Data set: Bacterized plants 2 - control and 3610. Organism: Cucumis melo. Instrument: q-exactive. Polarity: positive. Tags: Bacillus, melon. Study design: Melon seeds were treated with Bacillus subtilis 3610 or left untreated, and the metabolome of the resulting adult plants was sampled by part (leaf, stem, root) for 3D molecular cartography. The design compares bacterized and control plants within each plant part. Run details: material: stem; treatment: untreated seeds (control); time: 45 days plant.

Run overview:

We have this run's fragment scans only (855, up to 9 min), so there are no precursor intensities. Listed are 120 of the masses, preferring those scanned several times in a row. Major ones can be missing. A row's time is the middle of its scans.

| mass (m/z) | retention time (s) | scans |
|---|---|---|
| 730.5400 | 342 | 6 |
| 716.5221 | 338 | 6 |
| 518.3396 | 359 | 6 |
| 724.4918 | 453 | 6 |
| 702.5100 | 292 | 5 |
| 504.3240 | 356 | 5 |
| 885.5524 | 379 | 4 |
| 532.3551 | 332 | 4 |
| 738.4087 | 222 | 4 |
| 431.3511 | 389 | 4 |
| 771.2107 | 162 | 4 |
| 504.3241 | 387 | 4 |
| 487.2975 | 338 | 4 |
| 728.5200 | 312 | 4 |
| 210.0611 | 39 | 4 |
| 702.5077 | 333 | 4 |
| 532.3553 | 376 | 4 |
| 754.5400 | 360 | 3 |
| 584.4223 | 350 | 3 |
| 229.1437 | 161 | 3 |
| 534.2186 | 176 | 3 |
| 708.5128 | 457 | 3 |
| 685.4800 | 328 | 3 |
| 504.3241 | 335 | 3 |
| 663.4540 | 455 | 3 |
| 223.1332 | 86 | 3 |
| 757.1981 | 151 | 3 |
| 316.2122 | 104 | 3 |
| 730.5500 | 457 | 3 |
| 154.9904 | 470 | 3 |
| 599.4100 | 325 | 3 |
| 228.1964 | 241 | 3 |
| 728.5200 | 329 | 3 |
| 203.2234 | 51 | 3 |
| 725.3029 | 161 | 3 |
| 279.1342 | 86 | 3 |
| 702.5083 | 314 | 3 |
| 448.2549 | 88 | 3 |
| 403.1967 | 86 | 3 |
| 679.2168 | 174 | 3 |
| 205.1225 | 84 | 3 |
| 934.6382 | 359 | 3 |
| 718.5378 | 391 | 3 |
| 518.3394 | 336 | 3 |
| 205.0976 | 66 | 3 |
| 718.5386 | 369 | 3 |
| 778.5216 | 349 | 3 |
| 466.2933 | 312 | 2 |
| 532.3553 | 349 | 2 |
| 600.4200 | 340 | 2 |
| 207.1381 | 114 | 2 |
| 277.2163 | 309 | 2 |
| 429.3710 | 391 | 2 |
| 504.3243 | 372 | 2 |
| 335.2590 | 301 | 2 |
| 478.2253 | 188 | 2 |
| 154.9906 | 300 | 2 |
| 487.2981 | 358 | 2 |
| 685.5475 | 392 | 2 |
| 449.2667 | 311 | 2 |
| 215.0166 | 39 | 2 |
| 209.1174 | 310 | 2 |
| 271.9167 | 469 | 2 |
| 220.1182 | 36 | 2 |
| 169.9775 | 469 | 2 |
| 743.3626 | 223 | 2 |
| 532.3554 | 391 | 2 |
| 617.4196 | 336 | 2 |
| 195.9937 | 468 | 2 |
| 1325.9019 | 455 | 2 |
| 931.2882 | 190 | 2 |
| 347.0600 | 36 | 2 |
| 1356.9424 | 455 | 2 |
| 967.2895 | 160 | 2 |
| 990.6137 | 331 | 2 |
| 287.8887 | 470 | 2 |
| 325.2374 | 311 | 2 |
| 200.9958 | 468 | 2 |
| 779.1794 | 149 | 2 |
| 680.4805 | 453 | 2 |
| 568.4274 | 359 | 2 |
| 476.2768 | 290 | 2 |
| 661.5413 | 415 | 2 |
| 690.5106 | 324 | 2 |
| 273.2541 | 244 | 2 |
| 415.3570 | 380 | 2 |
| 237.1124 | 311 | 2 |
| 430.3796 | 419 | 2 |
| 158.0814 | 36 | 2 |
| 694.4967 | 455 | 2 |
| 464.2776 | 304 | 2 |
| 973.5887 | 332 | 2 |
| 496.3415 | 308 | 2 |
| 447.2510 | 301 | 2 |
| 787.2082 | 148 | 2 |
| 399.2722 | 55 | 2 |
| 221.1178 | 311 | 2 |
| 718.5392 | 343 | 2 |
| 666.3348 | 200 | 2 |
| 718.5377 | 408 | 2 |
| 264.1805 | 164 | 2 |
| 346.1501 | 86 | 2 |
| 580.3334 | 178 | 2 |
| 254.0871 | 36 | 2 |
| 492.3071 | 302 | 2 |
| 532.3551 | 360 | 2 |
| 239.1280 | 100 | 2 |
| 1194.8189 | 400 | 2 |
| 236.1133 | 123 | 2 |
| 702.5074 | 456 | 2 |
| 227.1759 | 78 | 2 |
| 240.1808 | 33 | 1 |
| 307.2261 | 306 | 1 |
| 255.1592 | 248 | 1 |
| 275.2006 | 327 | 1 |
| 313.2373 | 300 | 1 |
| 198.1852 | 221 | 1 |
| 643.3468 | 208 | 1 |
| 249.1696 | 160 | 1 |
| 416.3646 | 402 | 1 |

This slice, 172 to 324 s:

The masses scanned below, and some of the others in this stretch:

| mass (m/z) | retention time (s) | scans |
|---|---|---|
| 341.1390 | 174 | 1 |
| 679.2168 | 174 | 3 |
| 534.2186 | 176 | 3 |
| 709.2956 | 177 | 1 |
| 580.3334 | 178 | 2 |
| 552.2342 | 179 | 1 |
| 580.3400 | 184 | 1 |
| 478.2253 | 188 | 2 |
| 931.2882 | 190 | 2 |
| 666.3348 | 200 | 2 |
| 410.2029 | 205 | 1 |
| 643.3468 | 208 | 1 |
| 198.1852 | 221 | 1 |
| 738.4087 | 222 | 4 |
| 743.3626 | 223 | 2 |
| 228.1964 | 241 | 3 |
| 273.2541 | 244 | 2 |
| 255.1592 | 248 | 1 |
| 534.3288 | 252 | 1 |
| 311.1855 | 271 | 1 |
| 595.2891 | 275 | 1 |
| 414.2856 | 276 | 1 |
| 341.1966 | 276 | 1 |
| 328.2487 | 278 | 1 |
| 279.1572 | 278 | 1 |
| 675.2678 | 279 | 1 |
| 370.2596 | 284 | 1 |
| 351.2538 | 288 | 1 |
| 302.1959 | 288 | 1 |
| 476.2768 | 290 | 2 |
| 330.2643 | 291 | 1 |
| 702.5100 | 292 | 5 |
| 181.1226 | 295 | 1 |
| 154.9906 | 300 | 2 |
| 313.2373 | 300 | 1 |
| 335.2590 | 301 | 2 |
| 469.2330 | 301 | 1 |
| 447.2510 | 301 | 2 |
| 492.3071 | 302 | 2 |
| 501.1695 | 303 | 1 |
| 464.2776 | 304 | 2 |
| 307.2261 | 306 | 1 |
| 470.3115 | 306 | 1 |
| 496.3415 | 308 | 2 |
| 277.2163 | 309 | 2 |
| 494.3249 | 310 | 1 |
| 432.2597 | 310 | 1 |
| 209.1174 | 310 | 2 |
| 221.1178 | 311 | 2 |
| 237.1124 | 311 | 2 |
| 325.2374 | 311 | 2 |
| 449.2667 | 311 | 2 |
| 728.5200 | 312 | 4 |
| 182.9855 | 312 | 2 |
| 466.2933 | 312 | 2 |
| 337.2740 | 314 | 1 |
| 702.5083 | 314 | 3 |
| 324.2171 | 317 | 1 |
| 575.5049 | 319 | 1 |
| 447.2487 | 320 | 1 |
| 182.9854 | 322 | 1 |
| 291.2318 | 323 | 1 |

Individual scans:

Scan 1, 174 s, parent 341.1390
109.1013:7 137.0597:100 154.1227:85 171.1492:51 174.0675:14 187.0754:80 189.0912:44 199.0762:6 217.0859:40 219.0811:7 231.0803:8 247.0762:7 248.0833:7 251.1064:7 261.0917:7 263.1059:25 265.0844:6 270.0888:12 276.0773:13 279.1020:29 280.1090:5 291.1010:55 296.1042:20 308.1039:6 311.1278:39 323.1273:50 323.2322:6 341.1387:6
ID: [M+H-H2O]+ of C20H22O6, probably pinoresinol, COc1cc(C2OCC3C(c4ccc(O)c(OC)c4)OCC23)ccc1O.
Peaks: 109.1013 C8H13+; 137.0597 C8H9O2+; 174.0675 C11H10O2+•; 187.0754 C12H11O2+; 189.0912 C12H13O2+; 199.0762 C13H11O2+; 217.0859 C13H13O3+; 219.0811 C16H11O+; 231.0803 C17H11O+; 247.0762 C17H11O2+; 251.1064 C17H15O2+ loss of C3H6O3; 261.0917 C18H13O2+; 263.1059 C18H15O2+ loss of C2H6O3; 270.0888 C16H14O4+•; 276.0773 C18H12O3+•; 279.1020 C18H15O3+ loss of C2H6O2; 291.1010 C19H15O3+; 296.1042 C18H16O4+•; 311.1278 C19H19O4+ loss of CH2O; 323.1273 C20H19O4+ loss of H2O; 341.1387 C20H21O5+ precursor
Structure candidates for C20H22O6 [M+H-H2O]+, most likely first: pinoresinol, COc1cc(C2OCC3C(c4ccc(O)c(OC)c4)OCC23)ccc1O (70%); COc1cc(C2c3cc(O)c(OC)cc3CC3C(O)OCC23)ccc1O (8%); COc1cc(C2c3cc(O)c(OC)cc3C(O)C3COCC23)ccc1O (7%); something else (15%)

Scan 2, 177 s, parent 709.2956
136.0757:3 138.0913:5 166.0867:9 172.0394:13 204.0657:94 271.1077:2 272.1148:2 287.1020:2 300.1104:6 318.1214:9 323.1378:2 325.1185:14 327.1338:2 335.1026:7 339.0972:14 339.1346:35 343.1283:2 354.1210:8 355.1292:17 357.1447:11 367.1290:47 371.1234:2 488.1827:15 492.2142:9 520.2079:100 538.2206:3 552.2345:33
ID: By mass alone: 166.0867 C9H12NO2+, 138.0913 C8H12NO+.

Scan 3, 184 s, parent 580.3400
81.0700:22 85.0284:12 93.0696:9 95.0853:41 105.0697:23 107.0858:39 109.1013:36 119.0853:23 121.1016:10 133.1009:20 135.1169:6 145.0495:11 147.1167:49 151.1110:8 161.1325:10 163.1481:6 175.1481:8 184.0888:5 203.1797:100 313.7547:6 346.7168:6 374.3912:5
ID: Ranked ion formulas (unconfirmed): C31H51NO7P+, score 0.54. If right, neutral C31H50NO7P, [M+H]+. Assuming C31H51NO7P+: peaks explained: 203.1797 C15H23+, 175.1481 C13H19+, 163.1481 C12H19+, 161.1325 C12H17+, 151.1110 C10H15O+, 147.1167 C11H15+, 145.0495 C6H9O4+, 135.1169 C10H15+, 133.1009 C10H13+, 121.1016 C9H13+, 119.0853 C9H11+, 109.1013 C8H13+, 107.0858 C8H11+, 105.0697 C8H9+, 95.0853 C7H11+, 93.0696 C7H9+, 85.0284 C4H5O2+, 81.0700 C6H9+.

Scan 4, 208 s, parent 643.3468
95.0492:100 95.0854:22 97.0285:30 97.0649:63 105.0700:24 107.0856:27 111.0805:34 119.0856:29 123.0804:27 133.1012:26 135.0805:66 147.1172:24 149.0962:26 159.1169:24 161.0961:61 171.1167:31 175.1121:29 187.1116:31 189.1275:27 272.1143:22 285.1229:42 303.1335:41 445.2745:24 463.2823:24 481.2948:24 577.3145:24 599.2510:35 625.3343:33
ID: Ion C36H51O10+, likely [M+H]+ of C36H50O10; structure open. Likely class: Steroids and steroid derivatives.
Peaks: 95.0492 C6H7O+; 95.0854 C7H11+; 97.0285 C5H5O2+; 97.0649 C6H9O+; 105.0700 C8H9+; 107.0856 C8H11+; 111.0805 C7H11O+; 119.0856 C9H11+; 123.0804 C8H11O+; 133.1012 C10H13+; 135.0805 C9H11O+; 147.1172 C11H15+; 149.0962 C10H13O+; 159.1169 C12H15+; 161.0961 C11H13O+; 171.1167 C13H15+; 175.1121 C12H15O+; 187.1116 C13H15O+; 189.1275 C13H17O+; 445.2745 C30H37O3+; 481.2948 C30H41O5+; 577.3145 C35H45O7+

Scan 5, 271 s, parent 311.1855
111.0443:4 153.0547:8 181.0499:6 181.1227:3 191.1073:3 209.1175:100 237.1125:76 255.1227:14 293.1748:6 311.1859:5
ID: Ion C17H27O5+, likely [M+H]+ of C17H26O5; structure open.
Peaks: 153.0547 C8H9O3+; 181.0499 C9H9O4+; 209.1175 C12H17O3+; 237.1125 C13H17O4+ loss of C4H10O; 255.1227 C13H19O5+ loss of C4H8; 293.1748 C17H25O4+ loss of H2O; 311.1859 C17H27O5+ precursor

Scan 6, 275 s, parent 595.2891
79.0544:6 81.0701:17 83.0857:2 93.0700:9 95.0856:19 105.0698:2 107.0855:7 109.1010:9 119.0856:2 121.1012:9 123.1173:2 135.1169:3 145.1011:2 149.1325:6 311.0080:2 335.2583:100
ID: Probably LPI 18:3, C27H47O12P, as [M+H]+.
Peaks: 79.0544 C6H7+; 81.0701 C6H9+; 93.0700 C7H9+; 95.0856 C7H11+; 107.0855 C8H11+; 109.1010 C8H13+; 121.1012 C9H13+; 149.1325 C11H17+; 335.2583 C21H35O3+

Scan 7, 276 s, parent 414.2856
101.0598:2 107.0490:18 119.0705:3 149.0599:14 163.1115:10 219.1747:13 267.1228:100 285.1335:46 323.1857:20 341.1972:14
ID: Ion formula C22H40NO6+; adduct and structure open. Much of the strong signal is not assigned to this ion.

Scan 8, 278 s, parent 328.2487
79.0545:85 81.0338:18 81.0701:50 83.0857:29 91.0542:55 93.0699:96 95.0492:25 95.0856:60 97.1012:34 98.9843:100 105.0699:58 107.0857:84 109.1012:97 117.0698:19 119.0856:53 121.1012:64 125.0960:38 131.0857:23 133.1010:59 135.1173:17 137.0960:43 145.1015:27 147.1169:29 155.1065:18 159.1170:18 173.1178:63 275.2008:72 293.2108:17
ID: Ion C18H34NO4+, likely [M+NH4]+ of C18H30O4; structure open.
Peaks: 79.0545 C6H7+; 81.0338 C5H5O+; 81.0701 C6H9+; 83.0857 C6H11+; 91.0542 C7H7+; 93.0699 C7H9+; 95.0492 C6H7O+; 95.0856 C7H11+; 97.1012 C7H13+; 105.0699 C8H9+; 107.0857 C8H11+; 109.1012 C8H13+; 117.0698 C9H9+; 119.0856 C9H11+; 121.1012 C9H13+; 125.0960 C8H13O+; 131.0857 C10H11+; 133.1010 C10H13+; 135.1173 C10H15+; 137.0960 C9H13O+; 145.1015 C11H13+; 147.1169 C11H15+; 155.1065 C9H15O2+; 159.1170 C12H15+; 173.1178 C9H17O3+; 275.2008 C18H27O2+ loss of 2 H2O + NH3; 293.2108 C18H29O3+ loss of H2O + NH3

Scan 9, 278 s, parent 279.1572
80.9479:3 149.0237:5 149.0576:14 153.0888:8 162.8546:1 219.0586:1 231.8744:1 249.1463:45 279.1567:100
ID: Ion C14H24NaO4+, likely [M+Na]+ of C14H24O4; structure open.
Peaks: 149.0576 C7H10NaO2+; 153.0888 C7H14NaO2+; 249.1463 C13H22NaO3+ loss of CH2O; 279.1567 C14H24NaO4+ precursor

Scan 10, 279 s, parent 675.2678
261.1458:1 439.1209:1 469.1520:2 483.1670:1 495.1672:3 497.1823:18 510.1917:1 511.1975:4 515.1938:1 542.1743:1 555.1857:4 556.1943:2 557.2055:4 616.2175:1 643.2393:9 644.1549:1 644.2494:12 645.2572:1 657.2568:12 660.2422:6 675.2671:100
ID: Losses from the precursor: H2O to 657.2568, CH4O to 643.2393. Ranked ion formulas (unconfirmed): C32H40FN4O11+, score 0.73; C38H40N2NaO8+, score 0.17. If right, neutral C32H39FN4O11, [M+H]+. Assuming C32H40FN4O11+: peaks explained: 657.2568 C32H38FN4O10+, 645.2572 C31H38FN4O10+, 643.2393 C31H36FN4O10+, 616.2175 C31H35FNO11+, 542.1743 C30H25FN3O6+.

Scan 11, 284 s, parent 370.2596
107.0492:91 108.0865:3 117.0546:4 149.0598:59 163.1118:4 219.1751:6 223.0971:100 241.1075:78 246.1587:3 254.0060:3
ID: Ion formula C20H36NO5+; adduct and structure open.
Peaks: 107.0492 C7H7O+; 117.0546 C5H9O3+; 149.0598 C9H9O2+; 163.1118 C11H15O+; 219.1751 C15H23O+; 241.1075 C12H17O5+

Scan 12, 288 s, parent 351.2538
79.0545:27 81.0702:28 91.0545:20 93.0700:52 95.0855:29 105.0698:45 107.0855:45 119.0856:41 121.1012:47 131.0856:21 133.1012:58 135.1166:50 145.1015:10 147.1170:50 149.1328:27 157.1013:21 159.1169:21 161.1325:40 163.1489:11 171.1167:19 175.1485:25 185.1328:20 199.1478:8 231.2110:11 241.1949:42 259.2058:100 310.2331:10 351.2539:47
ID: Ion C21H35O4+, likely [M+H]+ of C21H34O4; structure open.
Peaks: 79.0545 C6H7+; 81.0702 C6H9+; 91.0545 C7H7+; 93.0700 C7H9+; 95.0855 C7H11+; 105.0698 C8H9+; 107.0855 C8H11+; 119.0856 C9H11+; 121.1012 C9H13+; 131.0856 C10H11+; 133.1012 C10H13+; 135.1166 C10H15+; 145.1015 C11H13+; 147.1170 C11H15+; 149.1328 C11H17+; 157.1013 C12H13+; 159.1169 C12H15+; 161.1325 C12H17+; 163.1489 C12H19+; 171.1167 C13H15+; 175.1485 C13H19+; 185.1328 C14H17+; 231.2110 C17H27+; 241.1949 C18H25+; 259.2058 C18H27O+ loss of C3H8O3; 351.2539 C21H35O4+ precursor

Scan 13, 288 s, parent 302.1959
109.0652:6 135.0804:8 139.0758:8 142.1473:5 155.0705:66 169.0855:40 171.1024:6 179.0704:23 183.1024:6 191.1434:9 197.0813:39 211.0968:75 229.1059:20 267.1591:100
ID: Ion C15H28NO5+, likely [M+NH4]+ of C15H24O5; structure open.
Peaks: 109.0652 C7H9O+; 135.0804 C9H11O+; 139.0758 C8H11O2+; 155.0705 C8H11O3+; 169.0855 C9H13O3+; 171.1024 C9H15O3+; 183.1024 C10H15O3+; 191.1434 C13H19O+; 267.1591 C15H23O4+ loss of H2O + NH3

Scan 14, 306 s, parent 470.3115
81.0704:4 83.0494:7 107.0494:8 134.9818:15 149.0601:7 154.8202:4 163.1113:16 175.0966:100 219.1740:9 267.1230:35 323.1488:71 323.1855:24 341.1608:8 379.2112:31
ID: Ion C25H44NO7+, likely [M+NH4]+ of C25H40O7; structure open.
Peaks: 83.0494 C5H7O+; 107.0494 C7H7O+; 149.0601 C9H9O2+; 163.1113 C11H15O+; 175.0966 C8H15O4+; 219.1740 C15H23O+; 267.1230 C14H19O5+; 323.1855 C18H27O5+; 341.1608 C17H25O7+
Structure candidates for C25H40O7 [M+NH4]+, most likely first: CCC(=O)OCC(CO)(CO)COC(=O)CCc1cc(C(C)(C)C)c(O)c(C(C)(C)C)c1 (in silico) (20%); something else (80%)

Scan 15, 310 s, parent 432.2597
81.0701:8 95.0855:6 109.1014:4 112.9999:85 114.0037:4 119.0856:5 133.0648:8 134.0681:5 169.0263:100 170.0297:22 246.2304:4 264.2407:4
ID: Best ion formula, uncertain: C21H38NO8+. The call may need more than this one scan. Much of the strong signal is not assigned to this ion.

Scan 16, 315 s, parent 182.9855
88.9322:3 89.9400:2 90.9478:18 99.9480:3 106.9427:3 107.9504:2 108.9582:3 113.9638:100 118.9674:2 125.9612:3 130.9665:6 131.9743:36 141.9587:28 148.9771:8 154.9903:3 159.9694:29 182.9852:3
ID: Reads as inorganic or metal-containing ion.

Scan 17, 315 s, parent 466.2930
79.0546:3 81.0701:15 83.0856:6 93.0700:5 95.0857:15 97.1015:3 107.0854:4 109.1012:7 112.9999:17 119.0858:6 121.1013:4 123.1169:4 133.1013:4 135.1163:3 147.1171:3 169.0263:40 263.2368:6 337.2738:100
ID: Tentatively CCCCCC=CCC=CCCCCCCCC(=O)OCC(O)COP(=O)(O)OC or a related isomer (C22H41O7P, [M+NH4]+). Likely class: Glycerophospholipids.
Peaks: 81.0701 C6H9+; 83.0856 C6H11+; 93.0700 C7H9+; 95.0857 C7H11+; 109.1012 C8H13+; 112.9999 CH6O4P+; 119.0858 C9H11+; 121.1013 C9H13+; 169.0263 C4H10O5P+; 263.2368 C18H31O+; 337.2738 C21H37O3+

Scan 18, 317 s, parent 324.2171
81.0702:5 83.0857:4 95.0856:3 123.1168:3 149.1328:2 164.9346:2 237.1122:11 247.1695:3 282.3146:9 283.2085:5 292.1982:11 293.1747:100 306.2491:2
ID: Best ion formula, uncertain: C18H30NO4+. The call may need more than this one scan.
Peaks: 81.0702 C6H9+; 83.0857 C6H11+; 237.1122 C13H17O4+ loss of C5H13N; 293.1747 C17H25O4+ loss of CH5N

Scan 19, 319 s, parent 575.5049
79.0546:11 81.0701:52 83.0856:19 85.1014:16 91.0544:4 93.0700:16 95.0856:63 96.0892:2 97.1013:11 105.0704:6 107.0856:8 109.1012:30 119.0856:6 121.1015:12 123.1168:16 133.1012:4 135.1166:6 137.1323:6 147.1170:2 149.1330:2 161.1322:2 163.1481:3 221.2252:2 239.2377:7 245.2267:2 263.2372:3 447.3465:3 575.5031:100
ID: Best ion formula, uncertain: C37H67O4+. The call may need more than this one scan.
Peaks: 79.0546 C6H7+; 81.0701 C6H9+; 83.0856 C6H11+; 85.1014 C6H13+; 91.0544 C7H7+; 93.0700 C7H9+; 95.0856 C7H11+; 97.1013 C7H13+; 105.0704 C8H9+; 107.0856 C8H11+; 109.1012 C8H13+; 119.0856 C9H11+; 121.1015 C9H13+; 123.1168 C9H15+; 133.1012 C10H13+; 135.1166 C10H15+; 137.1323 C10H17+; 163.1481 C12H19+; 239.2377 C16H31O+; 263.2372 C18H31O+; 447.3465 C28H47O4+; 575.5031 C37H67O4+ precursor

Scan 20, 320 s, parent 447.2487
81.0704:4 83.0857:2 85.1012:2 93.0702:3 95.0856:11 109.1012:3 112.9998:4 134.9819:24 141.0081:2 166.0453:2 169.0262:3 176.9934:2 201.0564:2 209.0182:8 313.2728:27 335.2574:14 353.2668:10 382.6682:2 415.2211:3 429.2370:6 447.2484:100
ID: Tentatively CCCCCCCCCCCCCCCC(=O)OCC(O)COP(=O)(O)OC or a related isomer (C20H41O7P, [M+Na]+). Likely class: Glycerophospholipids.
Peaks: 81.0704 C6H9+; 83.0857 C6H11+; 85.1012 C6H13+; 93.0702 C7H9+; 95.0856 C7H11+; 109.1012 C8H13+; 134.9819 CH5NaO4P+; 209.0182 C4H11NaO6P+; 313.2728 C19H37O3+; 353.2668 C19H38NaO4+ loss of CH3O3P; 415.2211 C19H37NaO6P+ loss of CH4O; 429.2370 C20H39NaO6P+ loss of H2O; 447.2484 C20H41NaO7P+ precursor

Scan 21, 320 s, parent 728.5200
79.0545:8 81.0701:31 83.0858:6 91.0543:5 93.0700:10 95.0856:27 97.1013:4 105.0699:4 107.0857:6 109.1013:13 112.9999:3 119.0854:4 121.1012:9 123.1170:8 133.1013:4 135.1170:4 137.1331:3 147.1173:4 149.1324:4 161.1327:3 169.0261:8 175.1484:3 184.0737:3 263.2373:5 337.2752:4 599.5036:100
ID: Best ion formula, uncertain: C40H75NO8P+. Likely class: Glycerophospholipids.
Peaks: 79.0545 C6H7+; 81.0701 C6H9+; 83.0858 C6H11+; 91.0543 C7H7+; 93.0700 C7H9+; 95.0856 C7H11+; 97.1013 C7H13+; 107.0857 C8H11+; 109.1013 C8H13+; 121.1012 C9H13+; 123.1170 C9H15+; 133.1013 C10H13+; 135.1170 C10H15+; 169.0261 C4H10O5P+; 263.2373 C18H31O+; 599.5036 C39H67O4+

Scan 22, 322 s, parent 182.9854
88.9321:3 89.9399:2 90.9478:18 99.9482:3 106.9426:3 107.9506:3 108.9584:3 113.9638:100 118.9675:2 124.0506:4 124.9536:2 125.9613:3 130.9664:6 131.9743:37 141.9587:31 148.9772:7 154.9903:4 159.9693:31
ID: Reads as inorganic or metal-containing ion.

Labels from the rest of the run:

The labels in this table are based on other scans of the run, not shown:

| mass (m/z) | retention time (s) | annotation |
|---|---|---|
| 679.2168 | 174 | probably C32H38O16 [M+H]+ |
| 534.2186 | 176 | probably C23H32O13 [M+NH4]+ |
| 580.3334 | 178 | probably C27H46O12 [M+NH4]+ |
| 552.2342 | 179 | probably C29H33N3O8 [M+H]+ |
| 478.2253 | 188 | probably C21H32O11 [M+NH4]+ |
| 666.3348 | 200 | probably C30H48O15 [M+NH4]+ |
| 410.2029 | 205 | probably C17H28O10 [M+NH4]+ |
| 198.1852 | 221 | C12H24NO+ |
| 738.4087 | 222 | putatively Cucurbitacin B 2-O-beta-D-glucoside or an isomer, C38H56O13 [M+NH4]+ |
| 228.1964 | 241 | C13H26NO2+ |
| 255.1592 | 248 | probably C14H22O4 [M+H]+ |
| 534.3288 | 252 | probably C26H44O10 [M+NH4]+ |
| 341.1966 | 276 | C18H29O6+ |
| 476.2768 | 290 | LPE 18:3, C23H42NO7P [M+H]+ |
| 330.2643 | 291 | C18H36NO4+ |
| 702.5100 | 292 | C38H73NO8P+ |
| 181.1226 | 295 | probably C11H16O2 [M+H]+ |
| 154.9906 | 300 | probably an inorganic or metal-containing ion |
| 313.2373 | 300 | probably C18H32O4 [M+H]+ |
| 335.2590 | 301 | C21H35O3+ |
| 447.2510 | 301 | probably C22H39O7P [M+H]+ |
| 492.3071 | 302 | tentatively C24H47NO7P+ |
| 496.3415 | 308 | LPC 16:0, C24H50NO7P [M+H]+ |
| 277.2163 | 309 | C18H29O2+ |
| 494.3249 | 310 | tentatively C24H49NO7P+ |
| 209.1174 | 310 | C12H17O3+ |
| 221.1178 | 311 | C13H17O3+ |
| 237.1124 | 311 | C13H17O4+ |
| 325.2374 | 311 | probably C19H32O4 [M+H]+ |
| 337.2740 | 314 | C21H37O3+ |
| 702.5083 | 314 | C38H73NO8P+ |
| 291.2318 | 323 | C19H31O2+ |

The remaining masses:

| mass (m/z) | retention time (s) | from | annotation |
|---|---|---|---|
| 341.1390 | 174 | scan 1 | likely pinoresinol, C20H22O6 [M+H-H2O]+ |
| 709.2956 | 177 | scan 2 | unknown |
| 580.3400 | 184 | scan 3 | unknown |
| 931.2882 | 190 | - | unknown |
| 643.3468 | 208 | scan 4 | probably C36H50O10 [M+H]+ |
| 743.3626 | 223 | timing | probably [M+Na]+ of the molecule that gives 738.4087 (putatively Cucurbitacin B 2-O-beta-D-glucoside or an isomer) |
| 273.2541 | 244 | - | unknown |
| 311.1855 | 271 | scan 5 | probably C17H26O5 [M+H]+ |
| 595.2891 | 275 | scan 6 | likely LPI 18:3, C27H47O12P [M+H]+ |
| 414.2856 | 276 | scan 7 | probably C22H40NO6+ (the spectrum may be mixed) |
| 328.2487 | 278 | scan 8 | probably C18H30O4 [M+NH4]+ |
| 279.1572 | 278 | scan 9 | probably C14H24O4 [M+Na]+ |
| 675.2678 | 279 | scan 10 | unknown |
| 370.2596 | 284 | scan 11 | C20H36NO5+ |
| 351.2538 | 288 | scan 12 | probably C21H34O4 [M+H]+ |
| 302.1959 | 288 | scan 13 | probably C15H24O5 [M+NH4]+ |
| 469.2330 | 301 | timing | probably [M+Na]+ of the molecule that gives 447.2510 (C22H39O7P) |
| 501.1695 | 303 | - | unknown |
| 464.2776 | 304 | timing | probably [M+NH4]+ of the molecule that gives 447.2510 (C22H39O7P) |
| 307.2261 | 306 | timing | probably [M+H-H2O]+ of the molecule that gives 325.2374 (C19H32O4) |
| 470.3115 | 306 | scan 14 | probably C25H40O7 [M+NH4]+ |
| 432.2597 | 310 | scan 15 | tentatively C21H38NO8+ (the spectrum may be mixed) |
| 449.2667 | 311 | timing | probably [M+H]+ of the molecule that gives 466.2933 (tentatively CCCCCC=CCC=CCCCCCCCC(=O)OCC(O)COP(=O)(O)OC or an isomer) |
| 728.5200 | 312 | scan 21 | tentatively C40H75NO8P+ |
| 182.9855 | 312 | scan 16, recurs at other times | probably an inorganic or metal-containing ion (perhaps background, or a peak's tail) |
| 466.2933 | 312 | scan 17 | tentatively CCCCCC=CCC=CCCCCCCCC(=O)OCC(O)COP(=O)(O)OC or an isomer, C22H41O7P [M+NH4]+ |
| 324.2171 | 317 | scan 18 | tentatively C18H30NO4+ |
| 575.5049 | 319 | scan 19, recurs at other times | tentatively C37H67O4+ (perhaps background, or a peak's tail) |
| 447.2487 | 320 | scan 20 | tentatively CCCCCCCCCCCCCCCC(=O)OCC(O)COP(=O)(O)OC or an isomer, C20H41O7P [M+Na]+ |
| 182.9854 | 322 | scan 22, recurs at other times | probably an inorganic or metal-containing ion (perhaps background, or a peak's tail) |

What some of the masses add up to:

- At 222 s, 2 masses probably come from one molecule, putatively Cucurbitacin B 2-O-beta-D-glucoside or an isomer (C38H56O13): 738.4087 [M+NH4]+ and 743.3626 [M+Na]+.
- At 301 s, 3 masses probably come from one molecule, C22H39O7P: 447.2510 [M+H]+, 469.2330 [M+Na]+ and 464.2776 [M+NH4]+.
- At 311 s, 2 masses probably come from one molecule, C19H32O4: 325.2374 [M+H]+ and 307.2261 [M+H-H2O]+.
- At 312 s, 2 masses probably come from one molecule, tentatively CCCCCC=CCC=CCCCCCCCC(=O)OCC(O)COP(=O)(O)OC or an isomer (C22H41O7P): 466.2933 [M+NH4]+ and 449.2667 [M+H]+.